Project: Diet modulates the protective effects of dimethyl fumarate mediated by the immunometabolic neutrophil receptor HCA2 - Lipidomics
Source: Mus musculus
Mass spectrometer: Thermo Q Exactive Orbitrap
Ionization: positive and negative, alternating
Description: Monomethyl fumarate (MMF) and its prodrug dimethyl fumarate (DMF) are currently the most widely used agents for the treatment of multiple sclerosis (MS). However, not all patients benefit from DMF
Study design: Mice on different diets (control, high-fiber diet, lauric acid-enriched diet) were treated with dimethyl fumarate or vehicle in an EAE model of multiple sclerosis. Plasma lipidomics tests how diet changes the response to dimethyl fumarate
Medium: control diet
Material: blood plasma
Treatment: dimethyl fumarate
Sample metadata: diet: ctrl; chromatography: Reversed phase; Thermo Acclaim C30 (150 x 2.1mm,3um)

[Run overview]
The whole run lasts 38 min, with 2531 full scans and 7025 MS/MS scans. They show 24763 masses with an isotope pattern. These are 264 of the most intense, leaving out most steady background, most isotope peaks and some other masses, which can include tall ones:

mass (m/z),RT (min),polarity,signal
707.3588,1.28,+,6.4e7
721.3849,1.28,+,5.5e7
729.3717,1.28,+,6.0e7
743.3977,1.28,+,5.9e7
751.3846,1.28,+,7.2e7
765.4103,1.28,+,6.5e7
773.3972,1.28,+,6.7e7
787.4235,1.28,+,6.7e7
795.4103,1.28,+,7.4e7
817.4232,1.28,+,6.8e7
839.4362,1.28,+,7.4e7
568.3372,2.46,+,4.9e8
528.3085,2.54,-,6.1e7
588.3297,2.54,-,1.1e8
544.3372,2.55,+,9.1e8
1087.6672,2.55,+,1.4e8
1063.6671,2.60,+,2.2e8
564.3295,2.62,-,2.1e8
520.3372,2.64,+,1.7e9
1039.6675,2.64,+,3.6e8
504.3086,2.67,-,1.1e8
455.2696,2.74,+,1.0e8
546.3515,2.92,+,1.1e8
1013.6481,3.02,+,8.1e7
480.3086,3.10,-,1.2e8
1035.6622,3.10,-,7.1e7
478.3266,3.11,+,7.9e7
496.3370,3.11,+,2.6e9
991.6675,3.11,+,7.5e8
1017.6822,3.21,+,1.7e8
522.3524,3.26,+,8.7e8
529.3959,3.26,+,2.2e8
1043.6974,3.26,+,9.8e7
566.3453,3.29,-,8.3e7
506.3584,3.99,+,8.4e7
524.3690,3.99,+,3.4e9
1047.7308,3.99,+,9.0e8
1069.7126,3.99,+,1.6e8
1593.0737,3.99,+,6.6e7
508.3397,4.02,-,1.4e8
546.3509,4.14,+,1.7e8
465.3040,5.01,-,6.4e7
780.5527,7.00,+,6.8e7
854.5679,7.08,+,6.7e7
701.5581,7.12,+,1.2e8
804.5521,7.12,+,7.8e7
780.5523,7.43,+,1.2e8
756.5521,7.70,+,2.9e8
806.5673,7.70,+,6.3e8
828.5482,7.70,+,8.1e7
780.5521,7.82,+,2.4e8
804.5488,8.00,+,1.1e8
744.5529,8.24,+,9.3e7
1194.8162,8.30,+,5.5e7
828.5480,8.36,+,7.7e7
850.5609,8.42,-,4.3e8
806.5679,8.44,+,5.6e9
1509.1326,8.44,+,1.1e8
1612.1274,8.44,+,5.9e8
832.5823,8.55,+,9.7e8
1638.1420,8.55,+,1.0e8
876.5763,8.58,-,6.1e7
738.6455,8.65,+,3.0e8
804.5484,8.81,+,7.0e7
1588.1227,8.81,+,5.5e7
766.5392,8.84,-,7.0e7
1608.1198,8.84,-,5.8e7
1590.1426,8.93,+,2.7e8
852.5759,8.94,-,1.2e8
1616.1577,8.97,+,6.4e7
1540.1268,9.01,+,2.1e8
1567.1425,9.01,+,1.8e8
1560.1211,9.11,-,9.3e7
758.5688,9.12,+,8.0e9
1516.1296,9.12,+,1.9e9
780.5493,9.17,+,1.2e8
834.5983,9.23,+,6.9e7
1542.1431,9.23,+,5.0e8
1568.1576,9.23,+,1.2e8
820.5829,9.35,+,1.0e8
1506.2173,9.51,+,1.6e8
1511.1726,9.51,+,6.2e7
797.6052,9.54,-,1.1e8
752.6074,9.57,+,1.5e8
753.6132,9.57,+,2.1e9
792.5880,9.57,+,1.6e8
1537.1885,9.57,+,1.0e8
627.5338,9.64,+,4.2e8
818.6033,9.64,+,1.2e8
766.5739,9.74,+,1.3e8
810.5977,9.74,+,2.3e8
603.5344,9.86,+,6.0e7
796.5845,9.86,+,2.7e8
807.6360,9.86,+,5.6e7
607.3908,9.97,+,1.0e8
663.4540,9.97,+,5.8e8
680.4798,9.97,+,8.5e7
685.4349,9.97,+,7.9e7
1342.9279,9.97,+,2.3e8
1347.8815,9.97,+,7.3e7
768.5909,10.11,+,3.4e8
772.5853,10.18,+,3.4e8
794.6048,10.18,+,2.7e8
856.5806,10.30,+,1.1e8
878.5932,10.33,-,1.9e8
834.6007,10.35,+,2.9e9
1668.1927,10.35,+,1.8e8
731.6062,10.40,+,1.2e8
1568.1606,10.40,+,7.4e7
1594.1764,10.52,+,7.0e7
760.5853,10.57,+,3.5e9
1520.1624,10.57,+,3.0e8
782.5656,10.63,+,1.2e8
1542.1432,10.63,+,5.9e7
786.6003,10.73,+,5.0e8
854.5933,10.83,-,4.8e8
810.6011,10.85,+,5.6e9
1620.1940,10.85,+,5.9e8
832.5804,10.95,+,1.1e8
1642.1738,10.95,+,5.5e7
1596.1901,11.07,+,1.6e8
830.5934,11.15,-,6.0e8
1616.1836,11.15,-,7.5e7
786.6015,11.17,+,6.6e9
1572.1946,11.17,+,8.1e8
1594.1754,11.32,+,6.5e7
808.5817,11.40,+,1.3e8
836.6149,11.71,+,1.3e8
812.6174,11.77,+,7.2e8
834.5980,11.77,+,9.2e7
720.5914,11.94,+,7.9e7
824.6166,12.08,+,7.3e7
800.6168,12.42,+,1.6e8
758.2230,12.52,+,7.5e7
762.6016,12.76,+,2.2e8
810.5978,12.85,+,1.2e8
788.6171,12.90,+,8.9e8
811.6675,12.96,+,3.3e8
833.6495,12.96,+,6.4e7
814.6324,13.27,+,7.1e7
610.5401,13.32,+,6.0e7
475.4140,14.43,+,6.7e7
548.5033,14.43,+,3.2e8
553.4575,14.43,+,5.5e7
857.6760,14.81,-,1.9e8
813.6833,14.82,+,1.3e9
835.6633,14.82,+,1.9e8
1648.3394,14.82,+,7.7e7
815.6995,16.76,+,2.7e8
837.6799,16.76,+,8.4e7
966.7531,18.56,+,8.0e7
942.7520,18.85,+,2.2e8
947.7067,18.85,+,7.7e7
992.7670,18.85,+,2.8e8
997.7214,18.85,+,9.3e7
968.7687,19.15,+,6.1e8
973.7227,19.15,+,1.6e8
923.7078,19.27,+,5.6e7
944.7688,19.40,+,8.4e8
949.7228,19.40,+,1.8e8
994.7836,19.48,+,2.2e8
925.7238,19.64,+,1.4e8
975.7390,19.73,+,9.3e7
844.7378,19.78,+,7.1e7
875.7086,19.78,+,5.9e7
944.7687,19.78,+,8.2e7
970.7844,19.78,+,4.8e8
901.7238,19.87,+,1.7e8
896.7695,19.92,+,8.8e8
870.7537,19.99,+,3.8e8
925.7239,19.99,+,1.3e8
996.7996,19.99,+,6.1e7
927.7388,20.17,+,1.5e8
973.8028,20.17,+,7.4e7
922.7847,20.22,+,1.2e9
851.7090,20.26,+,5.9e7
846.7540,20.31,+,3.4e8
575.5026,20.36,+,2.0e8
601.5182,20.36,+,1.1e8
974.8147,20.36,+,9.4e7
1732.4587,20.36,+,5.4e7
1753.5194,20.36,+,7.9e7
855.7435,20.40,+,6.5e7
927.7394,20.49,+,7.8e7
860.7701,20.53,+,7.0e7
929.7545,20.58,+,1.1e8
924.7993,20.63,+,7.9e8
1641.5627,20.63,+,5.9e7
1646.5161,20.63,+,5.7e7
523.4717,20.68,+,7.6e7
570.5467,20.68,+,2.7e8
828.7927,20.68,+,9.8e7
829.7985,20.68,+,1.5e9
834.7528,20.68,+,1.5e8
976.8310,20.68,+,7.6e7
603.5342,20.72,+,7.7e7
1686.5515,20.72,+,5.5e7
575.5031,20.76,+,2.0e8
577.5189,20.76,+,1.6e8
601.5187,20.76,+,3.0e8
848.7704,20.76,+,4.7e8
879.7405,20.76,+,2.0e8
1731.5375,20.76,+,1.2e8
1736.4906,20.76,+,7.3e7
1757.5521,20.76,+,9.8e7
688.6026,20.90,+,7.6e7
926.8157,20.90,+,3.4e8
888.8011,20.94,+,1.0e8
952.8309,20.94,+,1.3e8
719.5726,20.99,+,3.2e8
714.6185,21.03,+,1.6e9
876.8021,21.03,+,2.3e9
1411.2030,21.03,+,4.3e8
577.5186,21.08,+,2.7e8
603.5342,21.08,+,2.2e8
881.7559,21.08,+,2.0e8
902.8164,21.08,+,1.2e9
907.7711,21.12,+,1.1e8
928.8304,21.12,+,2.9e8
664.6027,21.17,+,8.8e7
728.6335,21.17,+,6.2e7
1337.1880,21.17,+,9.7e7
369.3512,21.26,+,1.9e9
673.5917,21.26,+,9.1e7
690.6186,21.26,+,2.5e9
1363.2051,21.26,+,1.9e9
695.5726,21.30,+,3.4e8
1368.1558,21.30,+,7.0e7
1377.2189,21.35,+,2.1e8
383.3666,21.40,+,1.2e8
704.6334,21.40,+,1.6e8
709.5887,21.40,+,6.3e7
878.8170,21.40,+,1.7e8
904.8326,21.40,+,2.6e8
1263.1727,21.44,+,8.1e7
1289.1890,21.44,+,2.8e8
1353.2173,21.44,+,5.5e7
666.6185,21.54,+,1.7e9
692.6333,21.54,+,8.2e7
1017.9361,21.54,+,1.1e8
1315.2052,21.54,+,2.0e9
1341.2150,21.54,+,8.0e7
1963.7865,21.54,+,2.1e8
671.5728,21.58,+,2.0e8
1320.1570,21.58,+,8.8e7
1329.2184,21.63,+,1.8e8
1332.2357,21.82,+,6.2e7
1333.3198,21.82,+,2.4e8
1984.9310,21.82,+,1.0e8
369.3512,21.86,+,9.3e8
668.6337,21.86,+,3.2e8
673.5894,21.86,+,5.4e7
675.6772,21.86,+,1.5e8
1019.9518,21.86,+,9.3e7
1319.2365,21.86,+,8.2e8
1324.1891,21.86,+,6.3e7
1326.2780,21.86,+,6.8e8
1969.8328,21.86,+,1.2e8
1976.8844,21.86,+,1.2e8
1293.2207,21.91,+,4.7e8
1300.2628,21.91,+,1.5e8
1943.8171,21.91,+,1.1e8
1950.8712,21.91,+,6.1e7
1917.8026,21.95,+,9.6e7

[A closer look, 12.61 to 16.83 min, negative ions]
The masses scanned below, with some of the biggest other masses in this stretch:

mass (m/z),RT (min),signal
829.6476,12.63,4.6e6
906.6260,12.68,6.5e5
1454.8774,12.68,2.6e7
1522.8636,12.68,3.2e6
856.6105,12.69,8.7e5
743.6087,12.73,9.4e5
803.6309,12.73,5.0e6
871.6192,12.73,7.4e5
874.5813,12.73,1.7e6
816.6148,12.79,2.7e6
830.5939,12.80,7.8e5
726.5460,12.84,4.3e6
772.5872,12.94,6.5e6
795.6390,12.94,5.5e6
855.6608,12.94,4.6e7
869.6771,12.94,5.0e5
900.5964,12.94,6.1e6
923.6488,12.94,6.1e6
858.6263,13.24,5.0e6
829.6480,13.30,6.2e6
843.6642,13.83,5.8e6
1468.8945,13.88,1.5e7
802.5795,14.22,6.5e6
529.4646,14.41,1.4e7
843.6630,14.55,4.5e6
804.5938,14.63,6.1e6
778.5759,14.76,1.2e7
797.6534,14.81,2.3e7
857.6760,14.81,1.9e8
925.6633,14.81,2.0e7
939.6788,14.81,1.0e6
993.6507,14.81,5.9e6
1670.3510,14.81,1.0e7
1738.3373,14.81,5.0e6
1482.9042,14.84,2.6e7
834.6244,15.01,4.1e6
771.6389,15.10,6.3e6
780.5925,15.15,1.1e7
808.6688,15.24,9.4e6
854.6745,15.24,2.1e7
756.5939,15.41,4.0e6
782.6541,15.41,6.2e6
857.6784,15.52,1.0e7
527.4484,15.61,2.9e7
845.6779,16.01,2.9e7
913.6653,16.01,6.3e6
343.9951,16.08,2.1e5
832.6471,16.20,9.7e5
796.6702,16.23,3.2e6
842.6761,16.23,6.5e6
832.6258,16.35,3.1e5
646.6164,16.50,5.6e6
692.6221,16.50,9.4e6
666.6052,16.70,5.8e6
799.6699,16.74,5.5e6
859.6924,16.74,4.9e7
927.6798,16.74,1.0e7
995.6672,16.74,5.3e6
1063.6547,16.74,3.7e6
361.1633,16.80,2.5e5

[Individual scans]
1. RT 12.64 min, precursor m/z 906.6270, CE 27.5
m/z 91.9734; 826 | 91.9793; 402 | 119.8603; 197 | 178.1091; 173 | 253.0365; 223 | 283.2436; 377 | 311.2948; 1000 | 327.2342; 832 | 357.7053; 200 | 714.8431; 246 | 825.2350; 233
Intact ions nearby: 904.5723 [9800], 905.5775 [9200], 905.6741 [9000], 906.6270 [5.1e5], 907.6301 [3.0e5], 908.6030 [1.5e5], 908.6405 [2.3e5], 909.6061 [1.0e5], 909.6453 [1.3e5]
Tentatively the lipid PC 42:6 (C50H88NO8P, [M+HCOO]-). Confidence 0.56.
Assigned peaks:
178.1091: C7H16NO4-
253.0365: C11H9O7-
283.2436: C21H31-
311.2948: C20H39O2-
327.2342: C22H31O2-

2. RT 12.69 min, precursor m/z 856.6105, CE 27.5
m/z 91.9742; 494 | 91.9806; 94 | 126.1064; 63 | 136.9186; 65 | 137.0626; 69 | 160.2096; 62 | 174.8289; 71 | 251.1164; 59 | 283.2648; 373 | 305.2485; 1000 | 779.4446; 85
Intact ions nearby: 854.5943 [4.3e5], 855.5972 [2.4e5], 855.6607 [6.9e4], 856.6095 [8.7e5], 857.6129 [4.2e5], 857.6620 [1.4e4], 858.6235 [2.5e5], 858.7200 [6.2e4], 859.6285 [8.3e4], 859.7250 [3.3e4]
The ion is C47H87NO10P-. Confidence 0.99. Class: Glycerophospholipids.
Assigned peaks:
283.2648: C18H35O2-
305.2485: C20H33O2-

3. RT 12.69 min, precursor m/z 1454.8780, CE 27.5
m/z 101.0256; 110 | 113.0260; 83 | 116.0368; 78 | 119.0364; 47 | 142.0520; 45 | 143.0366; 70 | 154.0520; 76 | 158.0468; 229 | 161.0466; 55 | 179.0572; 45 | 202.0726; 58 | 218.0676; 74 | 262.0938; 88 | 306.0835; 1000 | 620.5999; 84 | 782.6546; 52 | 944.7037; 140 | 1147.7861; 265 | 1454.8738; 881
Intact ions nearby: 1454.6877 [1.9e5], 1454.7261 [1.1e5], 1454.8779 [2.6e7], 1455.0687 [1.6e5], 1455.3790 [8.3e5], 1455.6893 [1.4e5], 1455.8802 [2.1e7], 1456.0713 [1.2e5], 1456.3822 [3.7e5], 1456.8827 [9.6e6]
Ion formula probably C71H128N3O27-. Confidence 0.86.
Assigned peaks:
101.0256: C4H5O3-
116.0368: C4H6NO3-
119.0364: C4H7O4-
142.0520: C6H8NO3-
143.0366: C6H7O4-
154.0520: C7H8NO3-
158.0468: C6H8NO4-
161.0466: C6H9O5-
179.0572: C6H11O6-
202.0726: C8H12NO5-
218.0676: C8H12NO6-
262.0938: C10H16NO7-
306.0835: C11H16NO9-
1454.8738: precursor

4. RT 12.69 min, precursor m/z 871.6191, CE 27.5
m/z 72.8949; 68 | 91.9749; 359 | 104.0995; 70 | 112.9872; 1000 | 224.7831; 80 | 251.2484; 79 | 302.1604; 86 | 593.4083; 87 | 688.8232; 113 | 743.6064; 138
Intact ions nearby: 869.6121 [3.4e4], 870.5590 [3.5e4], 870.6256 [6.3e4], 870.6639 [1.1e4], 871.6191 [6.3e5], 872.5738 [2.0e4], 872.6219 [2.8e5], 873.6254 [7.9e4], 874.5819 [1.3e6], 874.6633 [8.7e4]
Ion formula probably C45H89N2NaO10P-. This ion alone may not settle the call.

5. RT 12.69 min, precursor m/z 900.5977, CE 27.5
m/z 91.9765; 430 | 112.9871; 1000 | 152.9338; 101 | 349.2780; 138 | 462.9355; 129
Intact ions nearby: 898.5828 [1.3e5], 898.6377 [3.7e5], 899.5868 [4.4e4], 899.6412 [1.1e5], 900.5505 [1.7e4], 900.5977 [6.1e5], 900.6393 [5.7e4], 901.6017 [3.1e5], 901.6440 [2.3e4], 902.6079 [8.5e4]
Ion formula probably C48H87NO12P-. This ion alone may not settle the call.

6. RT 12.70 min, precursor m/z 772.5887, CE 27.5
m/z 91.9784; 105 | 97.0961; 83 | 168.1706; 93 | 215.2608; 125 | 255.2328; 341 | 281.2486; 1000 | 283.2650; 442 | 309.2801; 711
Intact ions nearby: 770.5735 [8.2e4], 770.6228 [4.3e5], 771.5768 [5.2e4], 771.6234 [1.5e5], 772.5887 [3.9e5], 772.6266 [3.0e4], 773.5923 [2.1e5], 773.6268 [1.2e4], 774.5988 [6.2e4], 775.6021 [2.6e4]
C43H83NO8P-; most likely C43H84NO8P as [M-H]-. No structure assigned. Confidence 0.95. Class: Glycerophospholipids.
Assigned peaks:
255.2328: C16H31O2-
281.2486: C18H33O2-
283.2650: C18H35O2-
309.2801: C20H37O2-

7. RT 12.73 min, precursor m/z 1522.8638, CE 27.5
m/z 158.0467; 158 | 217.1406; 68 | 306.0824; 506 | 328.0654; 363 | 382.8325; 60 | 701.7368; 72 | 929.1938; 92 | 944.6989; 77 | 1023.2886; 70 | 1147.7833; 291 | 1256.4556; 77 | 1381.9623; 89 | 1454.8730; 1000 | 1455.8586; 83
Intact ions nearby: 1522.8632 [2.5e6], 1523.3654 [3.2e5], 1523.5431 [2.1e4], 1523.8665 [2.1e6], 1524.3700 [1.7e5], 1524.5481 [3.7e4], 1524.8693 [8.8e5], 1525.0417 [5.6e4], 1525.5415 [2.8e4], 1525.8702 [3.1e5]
[M-H+HCOONa]- of C71H129N3O27; a weak lead is CCCCCCCCCCCCCC=CC(O)C(COC1OC(CO)C(OC2OC(CO)C(OC3OC(CO)C(O)C(O)C3NC(C)=O)C(OC3(C(=O)O)CC(O)C(NC(=O)CO)C(C(O)C(O)CO)O3)C2O)C(O)C1O)NC(=O)CCCCCCCCCCCCCCCCCCCCC or something close to it. Confidence 0.51. Class: Sphingolipids. This ion alone may not settle the call.
Assigned peaks:
158.0467: C6H8NO4-

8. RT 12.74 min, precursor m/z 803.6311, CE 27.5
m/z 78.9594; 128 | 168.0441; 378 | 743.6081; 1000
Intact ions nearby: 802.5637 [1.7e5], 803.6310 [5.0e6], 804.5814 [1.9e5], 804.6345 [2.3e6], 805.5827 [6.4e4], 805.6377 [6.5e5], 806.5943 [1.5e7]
[M+HCOO]- of SM 38:1;O2, C43H87N2O6P (rule-based lipid annotation).
Assigned peaks:
78.9594: O3P-
168.0441: C4H11NO4P-
743.6081: C42H84N2O6P- loss of C2H4O2

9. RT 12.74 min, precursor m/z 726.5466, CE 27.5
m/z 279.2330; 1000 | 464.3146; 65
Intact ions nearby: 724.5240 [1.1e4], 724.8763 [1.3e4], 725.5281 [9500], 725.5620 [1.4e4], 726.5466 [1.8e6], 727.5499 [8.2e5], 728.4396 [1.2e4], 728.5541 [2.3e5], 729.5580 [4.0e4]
C41H77NO7P-; most likely C41H78NO7P as [M-H]-. No structure assigned. Confidence 1.00.
Assigned peaks:
279.2330: C18H31O2-
464.3146: C23H47NO6P-

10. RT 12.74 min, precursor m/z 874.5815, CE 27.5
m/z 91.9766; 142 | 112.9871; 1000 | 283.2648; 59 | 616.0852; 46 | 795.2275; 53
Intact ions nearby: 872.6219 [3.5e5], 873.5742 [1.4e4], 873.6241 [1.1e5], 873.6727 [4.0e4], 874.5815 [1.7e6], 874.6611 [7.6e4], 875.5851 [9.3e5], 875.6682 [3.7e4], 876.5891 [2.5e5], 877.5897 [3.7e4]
Ion formula probably C46H85NO12P-.

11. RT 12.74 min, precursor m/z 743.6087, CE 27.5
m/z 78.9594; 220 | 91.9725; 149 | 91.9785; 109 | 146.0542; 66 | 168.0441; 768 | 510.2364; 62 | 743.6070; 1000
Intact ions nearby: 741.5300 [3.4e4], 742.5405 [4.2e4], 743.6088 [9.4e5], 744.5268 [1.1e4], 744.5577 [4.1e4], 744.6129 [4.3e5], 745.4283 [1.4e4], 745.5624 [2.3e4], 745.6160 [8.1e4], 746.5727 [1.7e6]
Appears at about the same time as scan 8, which has this ion among its fragments, so it may be a piece broken off in the ion source. From this scan alone: Tentatively the lipid SM 37:1;O2 (C42H85N2O6P, [M-H]-). Confidence 0.55.
Assigned peaks:
78.9594: O3P-
168.0441: C4H11NO4P-
743.6070: precursor

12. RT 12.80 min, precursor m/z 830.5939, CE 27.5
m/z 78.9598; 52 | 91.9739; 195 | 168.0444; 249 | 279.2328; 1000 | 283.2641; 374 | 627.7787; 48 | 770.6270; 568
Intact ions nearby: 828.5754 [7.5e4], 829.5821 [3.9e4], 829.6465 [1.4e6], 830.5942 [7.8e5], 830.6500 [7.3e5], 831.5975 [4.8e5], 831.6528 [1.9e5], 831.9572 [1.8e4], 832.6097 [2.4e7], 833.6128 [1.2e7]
The ion is C45H85NO10P-. Confidence 0.98.
Assigned peaks:
78.9598: O3P-
168.0444: C4H11NO4P-
279.2328: C18H31O2-
283.2641: C18H35O2-

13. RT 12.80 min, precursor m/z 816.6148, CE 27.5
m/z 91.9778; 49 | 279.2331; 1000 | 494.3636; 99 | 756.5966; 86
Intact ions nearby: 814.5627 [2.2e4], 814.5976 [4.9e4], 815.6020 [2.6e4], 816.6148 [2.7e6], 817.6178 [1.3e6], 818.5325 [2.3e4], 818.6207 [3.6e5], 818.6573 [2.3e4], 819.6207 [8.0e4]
C45H87NO9P-; most likely C44H86NO7P as [M+HCOO]-. No structure assigned. Confidence 0.98. Class: Glycerophospholipids.
Assigned peaks:
279.2331: C18H31O2-
494.3636: C25H53NO6P-
756.5966: C43H83NO7P- loss of C2H4O2

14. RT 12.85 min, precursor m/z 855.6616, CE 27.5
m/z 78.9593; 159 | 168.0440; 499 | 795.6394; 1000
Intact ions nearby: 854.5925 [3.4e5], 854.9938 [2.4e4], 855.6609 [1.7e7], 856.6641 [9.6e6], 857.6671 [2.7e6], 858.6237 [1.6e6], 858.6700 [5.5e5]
Fragments are those of a sphingomyelin. Mass fits SM 42:3;O2, C47H91N2O6P, as [M+HCOO]-.
Assigned peaks:
78.9593: O3P-
168.0440: C4H11NO4P-
795.6394: C46H88N2O6P- loss of C2H4O2

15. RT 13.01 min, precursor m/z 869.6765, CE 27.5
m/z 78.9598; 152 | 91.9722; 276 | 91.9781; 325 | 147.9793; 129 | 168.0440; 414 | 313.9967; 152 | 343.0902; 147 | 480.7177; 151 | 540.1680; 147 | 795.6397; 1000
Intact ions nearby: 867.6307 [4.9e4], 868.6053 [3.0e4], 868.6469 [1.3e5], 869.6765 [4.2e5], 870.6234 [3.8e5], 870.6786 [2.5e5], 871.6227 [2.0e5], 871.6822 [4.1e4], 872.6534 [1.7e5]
Likely the lipid SM 42:3;O2 (C47H91N2O6P, [M+CH3COO]-). Confidence 0.88.
Assigned peaks:
78.9598: O3P-
168.0440: C4H11NO4P-
795.6397: C46H88N2O6P- loss of C3H6O2

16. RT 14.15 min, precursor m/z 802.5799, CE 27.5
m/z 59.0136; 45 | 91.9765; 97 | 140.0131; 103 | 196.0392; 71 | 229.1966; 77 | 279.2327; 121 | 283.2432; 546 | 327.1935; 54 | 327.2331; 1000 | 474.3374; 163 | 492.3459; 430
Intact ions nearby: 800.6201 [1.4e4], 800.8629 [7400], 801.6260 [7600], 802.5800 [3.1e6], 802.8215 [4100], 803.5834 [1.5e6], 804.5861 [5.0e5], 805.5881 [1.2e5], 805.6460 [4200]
The ion is C47H81NO7P-. Confidence 0.99. Class: Glycerophospholipids.
Assigned peaks:
59.0136: C2H3O2-
140.0131: C2H7NO4P-
196.0392: C5H11NO5P-
229.1966: C17H25-
279.2327: C18H31O2-
283.2432: C21H31-
327.1935: C14H32O6P-
474.3374: C25H49NO5P-
492.3459: C25H51NO6P-

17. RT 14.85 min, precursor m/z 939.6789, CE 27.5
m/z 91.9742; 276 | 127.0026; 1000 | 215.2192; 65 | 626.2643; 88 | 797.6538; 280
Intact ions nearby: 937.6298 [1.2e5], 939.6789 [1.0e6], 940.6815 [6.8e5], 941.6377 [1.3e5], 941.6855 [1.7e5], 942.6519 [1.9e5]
The ion is C50H97N2NaO10P-. This ion alone may not settle the call. Confidence 0.96.
Assigned peaks:
127.0026: C3H4NaO4-

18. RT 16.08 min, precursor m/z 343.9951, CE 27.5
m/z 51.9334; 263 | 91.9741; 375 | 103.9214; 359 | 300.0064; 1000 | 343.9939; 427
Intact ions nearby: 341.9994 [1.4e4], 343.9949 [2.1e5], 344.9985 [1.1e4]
Likely inorganic or metal-containing ion. Confidence 0.65.

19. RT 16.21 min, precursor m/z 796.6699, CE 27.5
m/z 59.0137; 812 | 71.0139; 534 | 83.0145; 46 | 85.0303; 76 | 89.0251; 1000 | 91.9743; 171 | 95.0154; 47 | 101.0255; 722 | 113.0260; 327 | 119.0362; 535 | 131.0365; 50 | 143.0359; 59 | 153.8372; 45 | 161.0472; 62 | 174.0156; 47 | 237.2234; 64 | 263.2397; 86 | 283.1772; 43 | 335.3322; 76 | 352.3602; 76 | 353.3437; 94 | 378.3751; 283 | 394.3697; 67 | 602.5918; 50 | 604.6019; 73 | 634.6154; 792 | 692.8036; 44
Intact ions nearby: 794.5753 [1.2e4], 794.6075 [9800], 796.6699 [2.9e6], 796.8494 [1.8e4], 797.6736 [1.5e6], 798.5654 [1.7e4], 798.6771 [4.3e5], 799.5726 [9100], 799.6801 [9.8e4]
Lipid HexCer 41:1;O2 (C47H91NO8, [M-H]-); chains and positions are not fixed. Confidence 0.96.
Assigned peaks:
59.0137: C2H3O2-
71.0139: C3H3O2-
83.0145: C4H3O2-
85.0303: C4H5O2-
89.0251: C3H5O3-
101.0255: C4H5O3-
119.0362: C4H7O4-
131.0365: C5H7O4-
143.0359: C6H7O4-
161.0472: C6H9O5-
237.2234: C16H29O-
263.2397: C18H31O-
283.1772: C12H27O7-
335.3322: C23H43O-
352.3602: C23H46NO-
353.3437: C23H45O2-
378.3751: C25H48NO-
394.3697: C25H48NO2-
602.5918: C40H76NO2- loss of C7H14O6
604.6019: C40H78NO2- loss of C7H12O6
634.6154: C41H80NO3- loss of C6H10O5

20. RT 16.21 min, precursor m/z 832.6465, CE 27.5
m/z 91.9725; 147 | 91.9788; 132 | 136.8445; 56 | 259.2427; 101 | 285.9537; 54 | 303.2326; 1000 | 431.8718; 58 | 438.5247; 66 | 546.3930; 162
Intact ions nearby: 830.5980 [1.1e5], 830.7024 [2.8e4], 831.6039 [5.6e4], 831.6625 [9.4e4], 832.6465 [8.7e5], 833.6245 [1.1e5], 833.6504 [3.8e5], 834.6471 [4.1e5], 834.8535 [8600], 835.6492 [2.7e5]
Elutes with scan 19, and the two masses fit one molecule, C47H91NO8, as [M-H]- there and [M+Cl]- here. Likely the lipid HexCer 41:1;O2 (C47H91NO8, [M+Cl]-). This ion alone may not settle the call. Confidence 0.87.
Assigned peaks:
259.2427: C19H31-
303.2326: C20H31O2-
546.3930: C30H57ClNO5-

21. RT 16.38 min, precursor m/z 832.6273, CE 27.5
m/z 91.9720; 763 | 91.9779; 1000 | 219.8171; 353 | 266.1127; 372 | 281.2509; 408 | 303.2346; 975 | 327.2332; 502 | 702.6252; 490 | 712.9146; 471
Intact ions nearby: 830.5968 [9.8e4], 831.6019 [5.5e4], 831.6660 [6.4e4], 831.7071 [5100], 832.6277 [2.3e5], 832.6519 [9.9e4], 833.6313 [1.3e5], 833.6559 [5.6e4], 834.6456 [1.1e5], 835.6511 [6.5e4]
Ion formula probably C49H87NO7P-. A better scan would help confirm this.

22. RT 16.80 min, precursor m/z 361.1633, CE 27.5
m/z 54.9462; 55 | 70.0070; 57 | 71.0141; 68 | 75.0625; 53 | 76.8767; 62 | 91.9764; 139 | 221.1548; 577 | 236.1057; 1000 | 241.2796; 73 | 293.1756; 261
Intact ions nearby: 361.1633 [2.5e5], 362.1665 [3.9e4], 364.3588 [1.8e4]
Tentative formulas, best first: C20H25O6-, score 0.54. If right, neutral C20H26O6, [M-H]-. Under C20H25O6-: fragment formulas: 221.1548 C14H21O2-, 71.0141 C3H3O2-.

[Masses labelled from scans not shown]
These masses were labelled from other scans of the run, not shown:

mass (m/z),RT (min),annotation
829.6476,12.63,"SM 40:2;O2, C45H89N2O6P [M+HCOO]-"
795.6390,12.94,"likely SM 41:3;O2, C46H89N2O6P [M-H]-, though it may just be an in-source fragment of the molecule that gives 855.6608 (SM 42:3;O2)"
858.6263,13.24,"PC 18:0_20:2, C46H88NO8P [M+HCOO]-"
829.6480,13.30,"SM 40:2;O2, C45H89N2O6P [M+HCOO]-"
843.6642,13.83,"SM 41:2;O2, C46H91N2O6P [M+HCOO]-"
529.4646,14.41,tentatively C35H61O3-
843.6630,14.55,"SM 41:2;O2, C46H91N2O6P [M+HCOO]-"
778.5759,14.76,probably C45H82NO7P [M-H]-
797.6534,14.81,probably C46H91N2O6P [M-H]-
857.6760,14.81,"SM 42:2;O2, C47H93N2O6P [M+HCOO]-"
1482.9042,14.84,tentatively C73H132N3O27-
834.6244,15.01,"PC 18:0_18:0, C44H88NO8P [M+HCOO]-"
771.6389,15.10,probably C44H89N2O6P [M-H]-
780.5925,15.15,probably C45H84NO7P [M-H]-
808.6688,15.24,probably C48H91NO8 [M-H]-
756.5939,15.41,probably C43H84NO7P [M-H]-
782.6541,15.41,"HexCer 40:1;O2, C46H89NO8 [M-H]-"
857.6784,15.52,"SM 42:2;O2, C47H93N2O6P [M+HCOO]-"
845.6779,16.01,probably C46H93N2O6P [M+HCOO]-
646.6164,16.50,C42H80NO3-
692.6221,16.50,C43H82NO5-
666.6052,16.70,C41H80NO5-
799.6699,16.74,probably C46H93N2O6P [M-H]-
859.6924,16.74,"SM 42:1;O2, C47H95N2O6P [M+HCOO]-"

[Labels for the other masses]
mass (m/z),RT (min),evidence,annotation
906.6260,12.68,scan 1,"tentatively PC 42:6, C50H88NO8P [M+HCOO]-"
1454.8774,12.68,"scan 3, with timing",probably [M-H]- of the molecule that gives 1522.8636 (C71H129N3O27)
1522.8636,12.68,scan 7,"tentatively CCCCCCCCCCCCCC=CC(O)C(COC1OC(CO)C(OC2OC(CO)C(OC3OC(CO)C(O)C(O)C3NC(C)=O)C(OC3(C(=O)O)CC(O)C(NC(=O)CO)C(C(O)C(O)CO)O3)C2O)C(O)C1O)NC(=O)CCCCCCCCCCCCCCCCCCCCC or an isomer, C71H129N3O27 [M-H+HCOONa]-"
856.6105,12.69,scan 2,C47H87NO10P-
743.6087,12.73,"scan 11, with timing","tentatively SM 37:1;O2, C42H85N2O6P [M-H]-, though it may just be an in-source fragment of the molecule that gives 803.6309 (SM 38:1;O2)"
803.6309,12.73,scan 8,"SM 38:1;O2, C43H87N2O6P [M+HCOO]-"
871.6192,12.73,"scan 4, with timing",probably [M+HCOO+HCOONa]- of the molecule that gives 803.6309 (SM 38:1;O2)
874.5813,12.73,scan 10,tentatively C46H85NO12P-
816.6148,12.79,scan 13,probably C44H86NO7P [M+HCOO]-
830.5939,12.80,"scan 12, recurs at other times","C45H85NO10P- (perhaps background, or a peak's tail)"
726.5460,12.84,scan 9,probably C41H78NO7P [M-H]-
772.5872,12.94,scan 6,probably C43H84NO8P [M-H]-
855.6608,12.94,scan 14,"SM 42:3;O2, C47H91N2O6P [M+HCOO]-"
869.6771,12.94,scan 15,"likely SM 42:3;O2, C47H91N2O6P [M+CH3COO]-"
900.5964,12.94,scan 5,tentatively C48H87NO12P-
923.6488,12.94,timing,probably [M+HCOO+HCOONa]- of the molecule that gives 855.6608 (SM 42:3;O2)
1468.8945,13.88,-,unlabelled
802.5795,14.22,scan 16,C47H81NO7P-
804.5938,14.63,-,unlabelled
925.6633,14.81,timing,probably [M+HCOO+HCOONa]- of the molecule that gives 857.6760 (SM 42:2;O2)
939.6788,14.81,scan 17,probably C50H97N2NaO10P-
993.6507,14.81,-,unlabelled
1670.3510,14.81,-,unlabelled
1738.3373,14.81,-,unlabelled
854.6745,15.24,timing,probably [M+HCOO]- of the molecule that gives 808.6688 (C48H91NO8)
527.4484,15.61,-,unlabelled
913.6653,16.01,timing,probably [M+HCOO+HCOONa]- of the molecule that gives 845.6779 (C46H93N2O6P)
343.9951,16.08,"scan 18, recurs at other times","probably an inorganic or metal-containing ion (perhaps background, or a peak's tail)"
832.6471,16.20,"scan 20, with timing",probably [M+Cl]- of the molecule that gives 796.6702 (HexCer 41:1;O2)
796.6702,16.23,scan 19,"HexCer 41:1;O2, C47H91NO8 [M-H]-"
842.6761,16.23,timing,probably [M+HCOO]- of the molecule that gives 796.6702 (HexCer 41:1;O2)
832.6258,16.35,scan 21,tentatively C49H87NO7P-
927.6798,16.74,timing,probably [M+HCOO+HCOONa]- of the molecule that gives 859.6924 (SM 42:1;O2)
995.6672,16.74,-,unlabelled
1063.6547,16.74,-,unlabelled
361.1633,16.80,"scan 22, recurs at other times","unlabelled (perhaps background, or a peak's tail)"

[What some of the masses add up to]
- At 12.68 min, 2 masses probably come from one molecule, tentatively CCCCCCCCCCCCCC=CC(O)C(COC1OC(CO)C(OC2OC(CO)C(OC3OC(CO)C(O)C(O)C3NC(C)=O)C(OC3(C(=O)O)CC(O)C(NC(=O)CO)C(C(O)C(O)CO)O3)C2O)C(O)C1O)NC(=O)CCCCCCCCCCCCCCCCCCCCC or an isomer (C71H129N3O27): 1522.8636 [M-H+HCOONa]- and 1454.8774 [M-H]-.
- At 12.73 min, 2 masses probably come from one molecule, SM 38:1;O2 (C43H87N2O6P): 803.6309 [M+HCOO]- and 871.6192 [M+HCOO+HCOONa]-.
- At 12.94 min, 2 masses probably come from one molecule, SM 42:3;O2 (C47H91N2O6P): 855.6608 [M+HCOO]- and 923.6488 [M+HCOO+HCOONa]-.
- At 14.81 min, 2 masses probably come from one molecule, SM 42:2;O2 (C47H93N2O6P): 857.6760 [M+HCOO]- and 925.6633 [M+HCOO+HCOONa]-.
- At 15.24 min, 2 masses probably come from one molecule, C48H91NO8: 808.6688 [M-H]- and 854.6745 [M+HCOO]-.
- At 16.01 min, 2 masses probably come from one molecule, C46H93N2O6P: 845.6779 [M+HCOO]- and 913.6653 [M+HCOO+HCOONa]-.
- At 16.23 min, 3 masses probably come from one molecule, HexCer 41:1;O2 (C47H91NO8): 796.6702 [M-H]-, 842.6761 [M+HCOO]- and 832.6471 [M+Cl]-.
- At 16.74 min, 2 masses probably come from one molecule, SM 42:1;O2 (C47H95N2O6P): 859.6924 [M+HCOO]- and 927.6798 [M+HCOO+HCOONa]-.